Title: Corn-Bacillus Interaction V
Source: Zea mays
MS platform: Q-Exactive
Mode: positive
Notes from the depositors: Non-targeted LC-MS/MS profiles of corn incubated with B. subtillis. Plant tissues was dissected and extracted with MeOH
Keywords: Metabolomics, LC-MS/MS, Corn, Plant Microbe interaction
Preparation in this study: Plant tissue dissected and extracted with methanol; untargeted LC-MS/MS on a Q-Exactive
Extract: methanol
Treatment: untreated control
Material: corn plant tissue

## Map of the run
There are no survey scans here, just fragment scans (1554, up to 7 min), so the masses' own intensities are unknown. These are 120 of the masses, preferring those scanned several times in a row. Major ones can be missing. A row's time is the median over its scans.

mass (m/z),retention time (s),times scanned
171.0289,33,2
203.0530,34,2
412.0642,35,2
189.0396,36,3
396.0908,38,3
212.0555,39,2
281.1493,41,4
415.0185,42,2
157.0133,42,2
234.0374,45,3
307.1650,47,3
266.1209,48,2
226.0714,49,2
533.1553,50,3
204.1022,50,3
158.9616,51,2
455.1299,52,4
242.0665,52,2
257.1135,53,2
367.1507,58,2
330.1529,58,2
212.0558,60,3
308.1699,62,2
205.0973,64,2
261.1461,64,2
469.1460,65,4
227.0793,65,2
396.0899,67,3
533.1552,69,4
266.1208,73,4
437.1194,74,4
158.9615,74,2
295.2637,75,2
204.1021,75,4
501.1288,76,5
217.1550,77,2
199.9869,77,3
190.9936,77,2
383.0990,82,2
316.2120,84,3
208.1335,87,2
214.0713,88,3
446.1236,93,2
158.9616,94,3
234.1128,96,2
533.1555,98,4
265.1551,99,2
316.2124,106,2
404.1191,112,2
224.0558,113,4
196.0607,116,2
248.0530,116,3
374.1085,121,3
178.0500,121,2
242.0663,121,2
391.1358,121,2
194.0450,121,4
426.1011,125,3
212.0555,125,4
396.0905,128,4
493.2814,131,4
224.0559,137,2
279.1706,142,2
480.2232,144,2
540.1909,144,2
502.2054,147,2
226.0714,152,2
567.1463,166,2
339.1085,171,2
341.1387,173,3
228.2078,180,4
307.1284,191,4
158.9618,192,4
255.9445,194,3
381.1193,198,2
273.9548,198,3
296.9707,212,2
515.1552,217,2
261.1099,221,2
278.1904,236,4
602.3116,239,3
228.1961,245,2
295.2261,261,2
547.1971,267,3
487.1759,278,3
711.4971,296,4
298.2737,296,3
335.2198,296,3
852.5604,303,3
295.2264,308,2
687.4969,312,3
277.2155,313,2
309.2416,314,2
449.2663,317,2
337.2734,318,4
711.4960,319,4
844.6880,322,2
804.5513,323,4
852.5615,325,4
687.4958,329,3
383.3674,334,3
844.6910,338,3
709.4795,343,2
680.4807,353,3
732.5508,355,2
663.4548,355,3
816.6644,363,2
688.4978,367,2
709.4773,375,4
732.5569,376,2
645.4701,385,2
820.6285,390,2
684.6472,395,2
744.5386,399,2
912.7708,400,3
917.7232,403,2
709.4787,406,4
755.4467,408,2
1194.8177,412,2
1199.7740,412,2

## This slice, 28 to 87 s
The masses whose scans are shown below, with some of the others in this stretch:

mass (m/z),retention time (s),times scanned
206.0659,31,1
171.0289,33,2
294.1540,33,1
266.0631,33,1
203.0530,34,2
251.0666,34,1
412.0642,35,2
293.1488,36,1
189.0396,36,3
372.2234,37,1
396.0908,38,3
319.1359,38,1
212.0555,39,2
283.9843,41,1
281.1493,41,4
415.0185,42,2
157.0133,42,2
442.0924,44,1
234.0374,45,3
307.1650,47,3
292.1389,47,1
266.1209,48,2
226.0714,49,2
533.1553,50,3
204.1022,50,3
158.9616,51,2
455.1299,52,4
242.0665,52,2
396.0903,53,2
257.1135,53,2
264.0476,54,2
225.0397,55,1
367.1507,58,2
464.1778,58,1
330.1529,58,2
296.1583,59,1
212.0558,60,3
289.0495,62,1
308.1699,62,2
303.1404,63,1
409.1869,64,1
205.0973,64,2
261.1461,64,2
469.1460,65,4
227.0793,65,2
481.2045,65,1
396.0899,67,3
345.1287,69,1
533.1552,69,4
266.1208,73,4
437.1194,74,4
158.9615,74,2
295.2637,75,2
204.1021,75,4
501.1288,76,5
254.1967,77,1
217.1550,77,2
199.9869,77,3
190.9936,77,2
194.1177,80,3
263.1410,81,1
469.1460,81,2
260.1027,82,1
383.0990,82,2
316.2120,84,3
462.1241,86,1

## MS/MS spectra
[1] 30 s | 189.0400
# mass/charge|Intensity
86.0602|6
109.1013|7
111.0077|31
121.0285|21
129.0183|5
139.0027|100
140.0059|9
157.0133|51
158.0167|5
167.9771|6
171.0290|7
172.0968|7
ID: Ion C7H9O6+, likely [M+H]+ of C7H8O6; structure open. Estimated probability 0.92.
Peak assignments:
- m/z 111.0077 C5H3O3+ loss of C2H6O3
- m/z 129.0183 C5H5O4+ loss of C2H4O2
- m/z 157.0133 C6H5O5+ loss of CH4O
- m/z 171.0290 C7H7O5+ loss of H2O
Possible structures for C7H8O6 [M+H]+ (probability):
- 2-(2-methoxy-2-oxoethylidene)butanedioic acid, COC(=O)C=C(CC(=O)O)C(=O)O, p=25%
- 3-(methoxycarbonyl)pent-2-enedioic acid, COC(=O)C(=CC(=O)O)CC(=O)O, p=13%
- none of these, p=62%

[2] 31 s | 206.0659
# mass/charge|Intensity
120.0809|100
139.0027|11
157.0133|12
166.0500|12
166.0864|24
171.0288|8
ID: Ion formula C7H12NO6+; adduct and structure open. Another ion of the same compound would help confirm this. Much of the strong signal is not assigned to this ion.

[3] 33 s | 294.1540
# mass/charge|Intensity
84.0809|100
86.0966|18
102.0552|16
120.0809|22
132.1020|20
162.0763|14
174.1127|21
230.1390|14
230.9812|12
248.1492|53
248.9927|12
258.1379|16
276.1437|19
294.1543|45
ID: Ion C12H24NO7+, likely [M+H]+ of C12H23NO7; structure open. Estimated probability 0.97.
Peak assignments:
- m/z 84.0809 C5H10N+
- m/z 86.0966 C5H12N+
- m/z 102.0552 C4H8NO2+ loss of C8H16O5
- m/z 120.0809 C8H10N+
- m/z 132.1020 C6H14NO2+ loss of C6H10O5
- m/z 162.0763 C6H12NO4+ loss of C6H12O3
- m/z 174.1127 C8H16NO3+ loss of C4H8O4
- m/z 230.1390 C11H20NO4+ loss of CH2O2 + H2O
- m/z 248.1492 C11H22NO5+ loss of CH2O2
- m/z 276.1437 C12H22NO6+ loss of H2O
- m/z 294.1543 C12H24NO7+ precursor

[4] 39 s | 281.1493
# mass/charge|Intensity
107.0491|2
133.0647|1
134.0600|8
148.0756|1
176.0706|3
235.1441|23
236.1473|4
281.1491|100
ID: Ion formula probably C14H21N2O4+. Estimated probability 0.90. Class: Carboxylic acids and derivatives.
Peak assignments:
- m/z 107.0491 C7H7O+ loss of C7H14N2O3
- m/z 133.0647 C9H9O+ loss of C5H12N2O3
- m/z 134.0600 C8H8NO+ loss of C6H13NO3
- m/z 148.0756 C9H10NO+ loss of C5H11NO3
- m/z 176.0706 C10H10NO2+ loss of C4H11NO2
- m/z 235.1441 C13H19N2O2+ loss of CH2O2
- m/z 281.1491 C14H21N2O4+ precursor
Possible structures for C14H20N2O4 [M+H]+ (probability):
- CCC(C)C(N=Cc1c(CO)cnc(C)c1O)C(=O)O, p=17%
- Val-Tyr, CC(C)C(N)C(=O)NC(Cc1ccc(O)cc1)C(=O)O, p=3%
- none of these, p=80%

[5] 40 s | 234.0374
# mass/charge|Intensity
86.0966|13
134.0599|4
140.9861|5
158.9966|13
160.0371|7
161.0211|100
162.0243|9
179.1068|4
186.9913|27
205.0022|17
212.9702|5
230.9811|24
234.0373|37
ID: Ion C9H9NNaO5+, likely [M+Na]+ of C9H9NO5; structure open. Another ion of the same compound would help confirm this. Estimated probability 0.91.
Peak assignments:
- m/z 160.0371 C7H7NNaO2+ loss of C2H2O3
- m/z 161.0211 C7H6NaO3+ loss of C2H3NO2
- m/z 234.0373 C9H9NNaO5+ precursor

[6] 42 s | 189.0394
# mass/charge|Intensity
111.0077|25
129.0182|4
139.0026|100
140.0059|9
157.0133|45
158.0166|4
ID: Ion C7H9O6+, likely [M+H]+ of C7H8O6; structure open. Estimated probability 0.93.
Peak assignments:
- m/z 111.0077 C5H3O3+ loss of C2H6O3
- m/z 129.0182 C5H5O4+ loss of C2H4O2
- m/z 157.0133 C6H5O5+ loss of CH4O
Possible structures for C7H8O6 [M+H]+ (probability):
- 2-(2-methoxy-2-oxoethylidene)butanedioic acid, COC(=O)C=C(CC(=O)O)C(=O)O, p=26%
- 3-(methoxycarbonyl)pent-2-enedioic acid, COC(=O)C(=CC(=O)O)CC(=O)O, p=13%
- none of these, p=61%

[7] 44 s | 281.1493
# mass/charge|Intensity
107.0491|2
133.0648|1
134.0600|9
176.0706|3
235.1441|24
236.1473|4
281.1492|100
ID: Ion formula probably C14H21N2O4+. Estimated probability 0.90.
Peak assignments:
- m/z 107.0491 C7H7O+ loss of C7H14N2O3
- m/z 133.0648 C9H9O+ loss of C5H12N2O3
- m/z 134.0600 C8H8NO+ loss of C6H13NO3
- m/z 176.0706 C10H10NO2+ loss of C4H11NO2
- m/z 235.1441 C13H19N2O2+ loss of CH2O2
- m/z 281.1492 C14H21N2O4+ precursor

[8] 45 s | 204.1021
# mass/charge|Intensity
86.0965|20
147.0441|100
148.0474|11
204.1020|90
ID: Ion formula C12H14NO2+; adduct and structure open. Estimated probability 0.99.
Peak assignments:
- m/z 147.0441 C9H7O2+ loss of C3H7N
- m/z 204.1020 C12H14NO2+ precursor

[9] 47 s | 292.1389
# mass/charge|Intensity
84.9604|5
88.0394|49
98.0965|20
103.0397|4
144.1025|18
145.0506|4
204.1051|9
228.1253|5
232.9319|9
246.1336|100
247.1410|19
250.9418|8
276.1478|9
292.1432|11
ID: Ion C12H22NO7+, likely [M+H]+ of C12H21NO7; structure open. Estimated probability 0.92. Class: Carboxylic acids and derivatives.
Peak assignments:
- m/z 88.0394 C3H6NO2+
- m/z 98.0965 C6H12N+ loss of C6H10O7
- m/z 103.0397 C4H7O3+ loss of C8H15NO4
- m/z 144.1025 C7H14NO2+ loss of C5H8O5
- m/z 145.0506 C6H9O4+ loss of C6H13NO3
- m/z 246.1336 C11H20NO5+ loss of CH2O2

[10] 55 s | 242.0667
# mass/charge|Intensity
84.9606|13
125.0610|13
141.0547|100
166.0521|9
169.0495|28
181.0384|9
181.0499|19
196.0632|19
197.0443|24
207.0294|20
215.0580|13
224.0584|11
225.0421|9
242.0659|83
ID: Ion formula C10H12NO6+; adduct and structure open. Another ion of the same compound would help confirm this. Estimated probability 0.92.
Peak assignments:
- m/z 141.0547 C7H9O3+ loss of C3H3NO3
- m/z 169.0495 C8H9O4+ loss of C2H3NO2
- m/z 181.0499 C9H9O4+ loss of CH3NO2
- m/z 197.0443 C9H9O5+ loss of CH3NO
- m/z 207.0294 C10H7O5+ loss of H2O + NH3
- m/z 242.0659 C10H12NO6+ precursor

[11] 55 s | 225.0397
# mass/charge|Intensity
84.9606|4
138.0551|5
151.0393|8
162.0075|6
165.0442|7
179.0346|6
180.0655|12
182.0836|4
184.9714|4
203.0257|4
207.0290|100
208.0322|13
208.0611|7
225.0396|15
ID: Ion C10H9O6+, likely [M+H]+ of C10H8O6; structure open. Estimated probability 0.96.
Peak assignments:
- m/z 151.0393 C8H7O3+ loss of C2H2O3
- m/z 179.0346 C9H7O4+ loss of CH2O2
- m/z 207.0290 C10H7O5+ loss of H2O
- m/z 225.0396 C10H9O6+ precursor

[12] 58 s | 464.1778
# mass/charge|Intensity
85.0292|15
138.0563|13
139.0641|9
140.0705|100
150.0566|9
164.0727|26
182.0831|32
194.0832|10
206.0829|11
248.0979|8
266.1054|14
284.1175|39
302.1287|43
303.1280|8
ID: Losses from the precursor: C12H20O10 to 140.0705. Low-mass fragments fit 85.0292 C4H5O2+. Formula: undetermined. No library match.

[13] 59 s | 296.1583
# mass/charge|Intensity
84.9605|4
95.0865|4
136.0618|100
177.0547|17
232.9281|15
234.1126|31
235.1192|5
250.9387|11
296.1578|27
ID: Ion C12H23N3NaO4+, likely [M+Na]+ of C12H23N3O4; structure open. Another ion of the same compound would help confirm this. Estimated probability 0.93.
Peak assignments:
- m/z 95.0865 C7H11+
- m/z 296.1578 C12H23N3NaO4+ precursor

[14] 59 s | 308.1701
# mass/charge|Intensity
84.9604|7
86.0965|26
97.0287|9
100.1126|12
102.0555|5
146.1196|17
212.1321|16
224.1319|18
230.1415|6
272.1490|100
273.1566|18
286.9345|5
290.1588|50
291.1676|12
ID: Ion formula probably C13H26NO7+. Estimated probability 0.56.
Peak assignments:
- m/z 86.0965 C5H12N+
- m/z 97.0287 C5H5O2+
- m/z 100.1126 C6H14N+
- m/z 102.0555 C4H8NO2+
- m/z 272.1490 C13H22NO5+ loss of 2 H2O
- m/z 290.1588 C13H24NO6+ loss of H2O

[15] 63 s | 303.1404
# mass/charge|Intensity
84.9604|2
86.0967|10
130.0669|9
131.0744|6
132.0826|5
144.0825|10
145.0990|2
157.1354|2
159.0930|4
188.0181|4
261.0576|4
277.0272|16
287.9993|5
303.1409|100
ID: Low-mass fragments fit 86.0967 C5H12N+. Formula: undetermined. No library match.

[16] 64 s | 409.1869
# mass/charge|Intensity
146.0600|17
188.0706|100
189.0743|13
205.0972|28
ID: Ion formula C22H25N4O4+; adduct and structure open. Estimated probability 0.99. Class: Indoles and derivatives.
Peak assignments:
- m/z 146.0600 C9H8NO+
- m/z 188.0706 C11H10NO2+
- m/z 205.0972 C11H13N2O2+

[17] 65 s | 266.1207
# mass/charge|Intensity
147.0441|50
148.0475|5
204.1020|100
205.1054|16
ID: Ion C14H20NO2S+, likely [M]+ of C14H20NO2S; structure open. Estimated probability 0.87.
Peak assignments:
- m/z 147.0441 C9H7O2+ loss of C5H13NS
- m/z 204.1020 C12H14NO2+ loss of C2H6S
Possible structures for C14H20NO2S [M]+ (probability):
- C[S+](C)CCCNC(=O)C=Cc1ccc(O)cc1 (in silico), p=24%
- none of these, p=76%

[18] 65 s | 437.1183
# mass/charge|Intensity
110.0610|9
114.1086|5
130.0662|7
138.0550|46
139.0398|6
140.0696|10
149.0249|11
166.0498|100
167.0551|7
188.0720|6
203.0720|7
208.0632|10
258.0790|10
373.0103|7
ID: Ion formula probably C17H22N2NaO10+. Another ion of the same compound would help confirm this. Estimated probability 0.69.
Peak assignments:
- m/z 110.0610 C6H8NO+
- m/z 130.0662 C9H8N+
- m/z 138.0550 C7H8NO2+
- m/z 139.0398 C7H7O3+
- m/z 166.0498 C8H8NO3+

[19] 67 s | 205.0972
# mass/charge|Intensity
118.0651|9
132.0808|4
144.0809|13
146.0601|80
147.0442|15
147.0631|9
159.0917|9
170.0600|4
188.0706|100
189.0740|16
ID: [M+H]+, C11H12N2O2, NC(Cc1c[nH]c2ccccc12)C(=O)O, Tryptophan [level 2] Could also be O=C(O)CNCc1c[nH]c2ccccc12.
Peak assignments:
- m/z 118.0651 C8H8N+ loss of C3H5NO2
- m/z 132.0808 C9H10N+ loss of C2H3NO2
- m/z 144.0809 C10H10N+ loss of CH3NO2
- m/z 146.0601 C9H8NO+ loss of C2H5NO
- m/z 159.0917 C10H11N2+ loss of CH2O2
- m/z 170.0600 C11H8NO+ loss of H2O + NH3
- m/z 188.0706 C11H10NO2+ loss of NH3

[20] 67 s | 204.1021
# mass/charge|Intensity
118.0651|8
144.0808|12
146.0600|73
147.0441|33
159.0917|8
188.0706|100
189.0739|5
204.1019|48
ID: Ion formula C12H14NO2+; adduct and structure open. Estimated probability 1.00.
Peak assignments:
- m/z 118.0651 C8H8N+ loss of C4H6O2
- m/z 144.0808 C10H10N+ loss of C2H4O2
- m/z 146.0600 C9H8NO+ loss of C3H6O
- m/z 147.0441 C9H7O2+ loss of C3H7N
- m/z 188.0706 C11H10NO2+ loss of CH4
- m/z 204.1019 C12H14NO2+ precursor
Possible structures for C12H13NO2 [M+H]+ (probability):
- N-cyclopropyl-3-(4-hydroxyphenyl)prop-2-enamide, O=C(C=Cc1ccc(O)cc1)NC1CC1, p=45%
- 4-(5-hydroxy-1H-indol-3-yl)butan-2-one, CC(=O)CCc1c[nH]c2ccc(O)cc12, p=5%
- 3-(4-hydroxyphenyl)-N-prop-2-enylprop-2-enamide, C=CCNC(=O)C=Cc1ccc(O)cc1, p=5%
- none of these, p=45%

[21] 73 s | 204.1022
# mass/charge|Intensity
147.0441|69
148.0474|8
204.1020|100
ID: Ion formula C12H14NO2+; adduct and structure open. Estimated probability 0.99.
Peak assignments:
- m/z 147.0441 C9H7O2+ loss of C3H7N
- m/z 204.1020 C12H14NO2+ precursor

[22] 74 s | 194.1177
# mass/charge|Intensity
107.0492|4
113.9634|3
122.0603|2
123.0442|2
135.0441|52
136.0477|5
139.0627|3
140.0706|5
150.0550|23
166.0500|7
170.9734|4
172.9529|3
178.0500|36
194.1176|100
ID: Ion formula C11H16NO2+; adduct and structure open. Estimated probability 0.98.
Peak assignments:
- m/z 107.0492 C7H7O+ loss of C4H9NO
- m/z 122.0603 C7H8NO+ loss of C4H8O
- m/z 123.0442 C7H7O2+ loss of C4H9N
- m/z 135.0441 C8H7O2+ loss of C3H9N
- m/z 140.0706 C7H10NO2+ loss of C4H6
- m/z 150.0550 C8H8NO2+ loss of C3H8
- m/z 194.1176 C11H16NO2+ precursor

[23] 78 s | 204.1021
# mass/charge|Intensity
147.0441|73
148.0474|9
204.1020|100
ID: Ion formula C12H14NO2+; adduct and structure open. Estimated probability 0.99.
Peak assignments:
- m/z 147.0441 C9H7O2+ loss of C3H7N
- m/z 204.1020 C12H14NO2+ precursor

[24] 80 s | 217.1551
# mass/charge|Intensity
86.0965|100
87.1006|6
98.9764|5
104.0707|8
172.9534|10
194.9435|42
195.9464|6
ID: Ion C10H21N2O3+, likely [M+H]+ of C10H20N2O3; structure open. Estimated probability 0.98.
Peak assignments:
- m/z 86.0965 C5H12N+ loss of C5H9NO3
- m/z 104.0707 C4H10NO2+ loss of C6H11NO

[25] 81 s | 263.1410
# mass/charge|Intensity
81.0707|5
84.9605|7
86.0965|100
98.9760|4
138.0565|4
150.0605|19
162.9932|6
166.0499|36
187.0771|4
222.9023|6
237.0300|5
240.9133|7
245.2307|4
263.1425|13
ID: Ion C11H23N2O3S+, likely [M+H]+ of C11H22N2O3S; structure open. Estimated probability 0.75. Class: Carboxylic acids and derivatives. This scan alone may not settle the call.
Peak assignments:
- m/z 81.0707 C6H9+ loss of C5H14N2O3S
- m/z 86.0965 C5H12N+ loss of C6H11NO3S
- m/z 263.1425 C11H23N2O3S+ precursor

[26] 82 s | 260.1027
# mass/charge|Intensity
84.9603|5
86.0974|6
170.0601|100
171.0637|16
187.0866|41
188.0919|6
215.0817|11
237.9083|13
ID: Ion C13H14N3O3+, likely [M+H]+ of C13H13N3O3; structure open. Estimated probability 0.86.
Peak assignments:
- m/z 170.0601 C11H8NO+ loss of C2H6N2O2
- m/z 187.0866 C11H11N2O+ loss of C2H3NO2
- m/z 215.0817 C12H11N2O2+ loss of CH3NO

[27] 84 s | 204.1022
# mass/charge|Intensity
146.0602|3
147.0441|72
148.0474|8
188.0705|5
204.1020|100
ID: Ion formula C12H14NO2+; adduct and structure open. Estimated probability 0.99.
Peak assignments:
- m/z 146.0602 C9H8NO+ loss of C3H6O
- m/z 147.0441 C9H7O2+ loss of C3H7N
- m/z 188.0705 C11H10NO2+ loss of CH4
- m/z 204.1020 C12H14NO2+ precursor

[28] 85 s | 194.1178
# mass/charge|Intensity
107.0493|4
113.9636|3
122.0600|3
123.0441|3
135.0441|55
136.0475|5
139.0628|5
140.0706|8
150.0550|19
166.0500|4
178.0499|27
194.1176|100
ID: Ion formula C11H16NO2+; adduct and structure open. Estimated probability 0.98.
Peak assignments:
- m/z 107.0493 C7H7O+ loss of C4H9NO
- m/z 122.0600 C7H8NO+ loss of C4H8O
- m/z 123.0441 C7H7O2+ loss of C4H9N
- m/z 135.0441 C8H7O2+ loss of C3H9N
- m/z 140.0706 C7H10NO2+ loss of C4H6
- m/z 150.0550 C8H8NO2+ loss of C3H8
- m/z 194.1176 C11H16NO2+ precursor

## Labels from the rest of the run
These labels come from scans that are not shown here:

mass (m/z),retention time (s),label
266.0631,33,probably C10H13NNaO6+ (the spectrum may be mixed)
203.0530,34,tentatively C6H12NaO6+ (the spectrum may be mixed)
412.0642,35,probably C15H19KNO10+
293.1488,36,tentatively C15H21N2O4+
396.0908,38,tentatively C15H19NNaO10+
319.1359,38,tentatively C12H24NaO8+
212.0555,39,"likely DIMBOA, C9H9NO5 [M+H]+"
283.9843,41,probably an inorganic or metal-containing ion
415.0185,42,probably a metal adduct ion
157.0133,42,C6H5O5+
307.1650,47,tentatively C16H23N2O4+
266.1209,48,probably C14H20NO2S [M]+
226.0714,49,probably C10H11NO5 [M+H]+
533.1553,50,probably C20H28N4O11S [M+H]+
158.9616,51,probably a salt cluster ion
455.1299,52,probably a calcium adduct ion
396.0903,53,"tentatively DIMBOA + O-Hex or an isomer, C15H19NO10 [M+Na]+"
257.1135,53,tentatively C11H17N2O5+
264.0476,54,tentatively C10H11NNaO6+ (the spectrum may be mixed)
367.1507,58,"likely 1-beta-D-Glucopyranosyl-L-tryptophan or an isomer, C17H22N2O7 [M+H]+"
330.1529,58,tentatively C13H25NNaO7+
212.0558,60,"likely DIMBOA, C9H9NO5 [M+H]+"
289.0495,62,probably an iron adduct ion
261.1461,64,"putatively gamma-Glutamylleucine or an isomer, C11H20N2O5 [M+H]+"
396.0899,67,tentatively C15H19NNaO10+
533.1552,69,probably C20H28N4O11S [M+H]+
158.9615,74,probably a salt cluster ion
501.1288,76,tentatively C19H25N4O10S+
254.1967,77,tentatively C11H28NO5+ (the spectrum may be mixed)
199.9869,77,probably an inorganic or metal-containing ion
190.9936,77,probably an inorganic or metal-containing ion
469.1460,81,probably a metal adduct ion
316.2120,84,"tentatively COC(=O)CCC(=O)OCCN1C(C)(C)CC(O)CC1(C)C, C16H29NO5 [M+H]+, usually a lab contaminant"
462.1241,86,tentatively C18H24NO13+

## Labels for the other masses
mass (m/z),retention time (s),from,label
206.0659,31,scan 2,probably C7H12NO6+ (the spectrum may be mixed)
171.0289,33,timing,probably [M+H-H2O]+ of the molecule that gives 189.0396 (C7H8O6)
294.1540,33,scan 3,probably C12H23NO7 [M+H]+
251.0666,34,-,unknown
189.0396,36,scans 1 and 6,probably C7H8O6 [M+H]+
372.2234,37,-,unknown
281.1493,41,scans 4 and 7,tentatively C14H21N2O4+
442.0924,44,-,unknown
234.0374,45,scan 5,probably C9H9NO5 [M+Na]+
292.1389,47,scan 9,probably C12H21NO7 [M+H]+
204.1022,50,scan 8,C12H14NO2+
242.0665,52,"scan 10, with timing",probably [M+NH4]+ of the molecule that gives 225.0397 (C10H8O6)
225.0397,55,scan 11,probably C10H8O6 [M+H]+
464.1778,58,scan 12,unknown
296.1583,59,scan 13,probably C12H23N3O4 [M+Na]+
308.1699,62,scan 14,tentatively C13H26NO7+
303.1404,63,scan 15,unknown
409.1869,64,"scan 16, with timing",probably [2M+H]+ of the molecule that gives 205.0973 (putatively Tryptophan or an isomer)
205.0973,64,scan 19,"putatively Tryptophan or an isomer, C11H12N2O2 [M+H]+"
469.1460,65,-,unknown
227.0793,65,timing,probably [M+Na]+ of the molecule that gives 205.0973 (putatively Tryptophan or an isomer)
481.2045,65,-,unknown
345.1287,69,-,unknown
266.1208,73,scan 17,probably C14H20NO2S [M]+
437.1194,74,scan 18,tentatively C17H22N2NaO10+
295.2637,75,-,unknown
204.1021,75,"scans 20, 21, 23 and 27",C12H14NO2+
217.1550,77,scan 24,probably C10H20N2O3 [M+H]+
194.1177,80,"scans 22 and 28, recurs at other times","C11H16NO2+ (perhaps background, or a peak's tail)"
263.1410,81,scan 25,probably C11H22N2O3S [M+H]+
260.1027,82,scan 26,probably C13H13N3O3 [M+H]+
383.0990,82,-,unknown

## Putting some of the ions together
- At 36 s, 2 masses probably come from one molecule, C7H8O6: 189.0396 [M+H]+ and 171.0289 [M+H-H2O]+.
- At 55 s, 2 masses probably come from one molecule, C10H8O6: 225.0397 [M+H]+ and 242.0665 [M+NH4]+.
- At 64 s, 3 masses probably come from one molecule, putatively Tryptophan or an isomer (C11H12N2O2): 205.0973 [M+H]+, 227.0793 [M+Na]+ and 409.1869 [2M+H]+.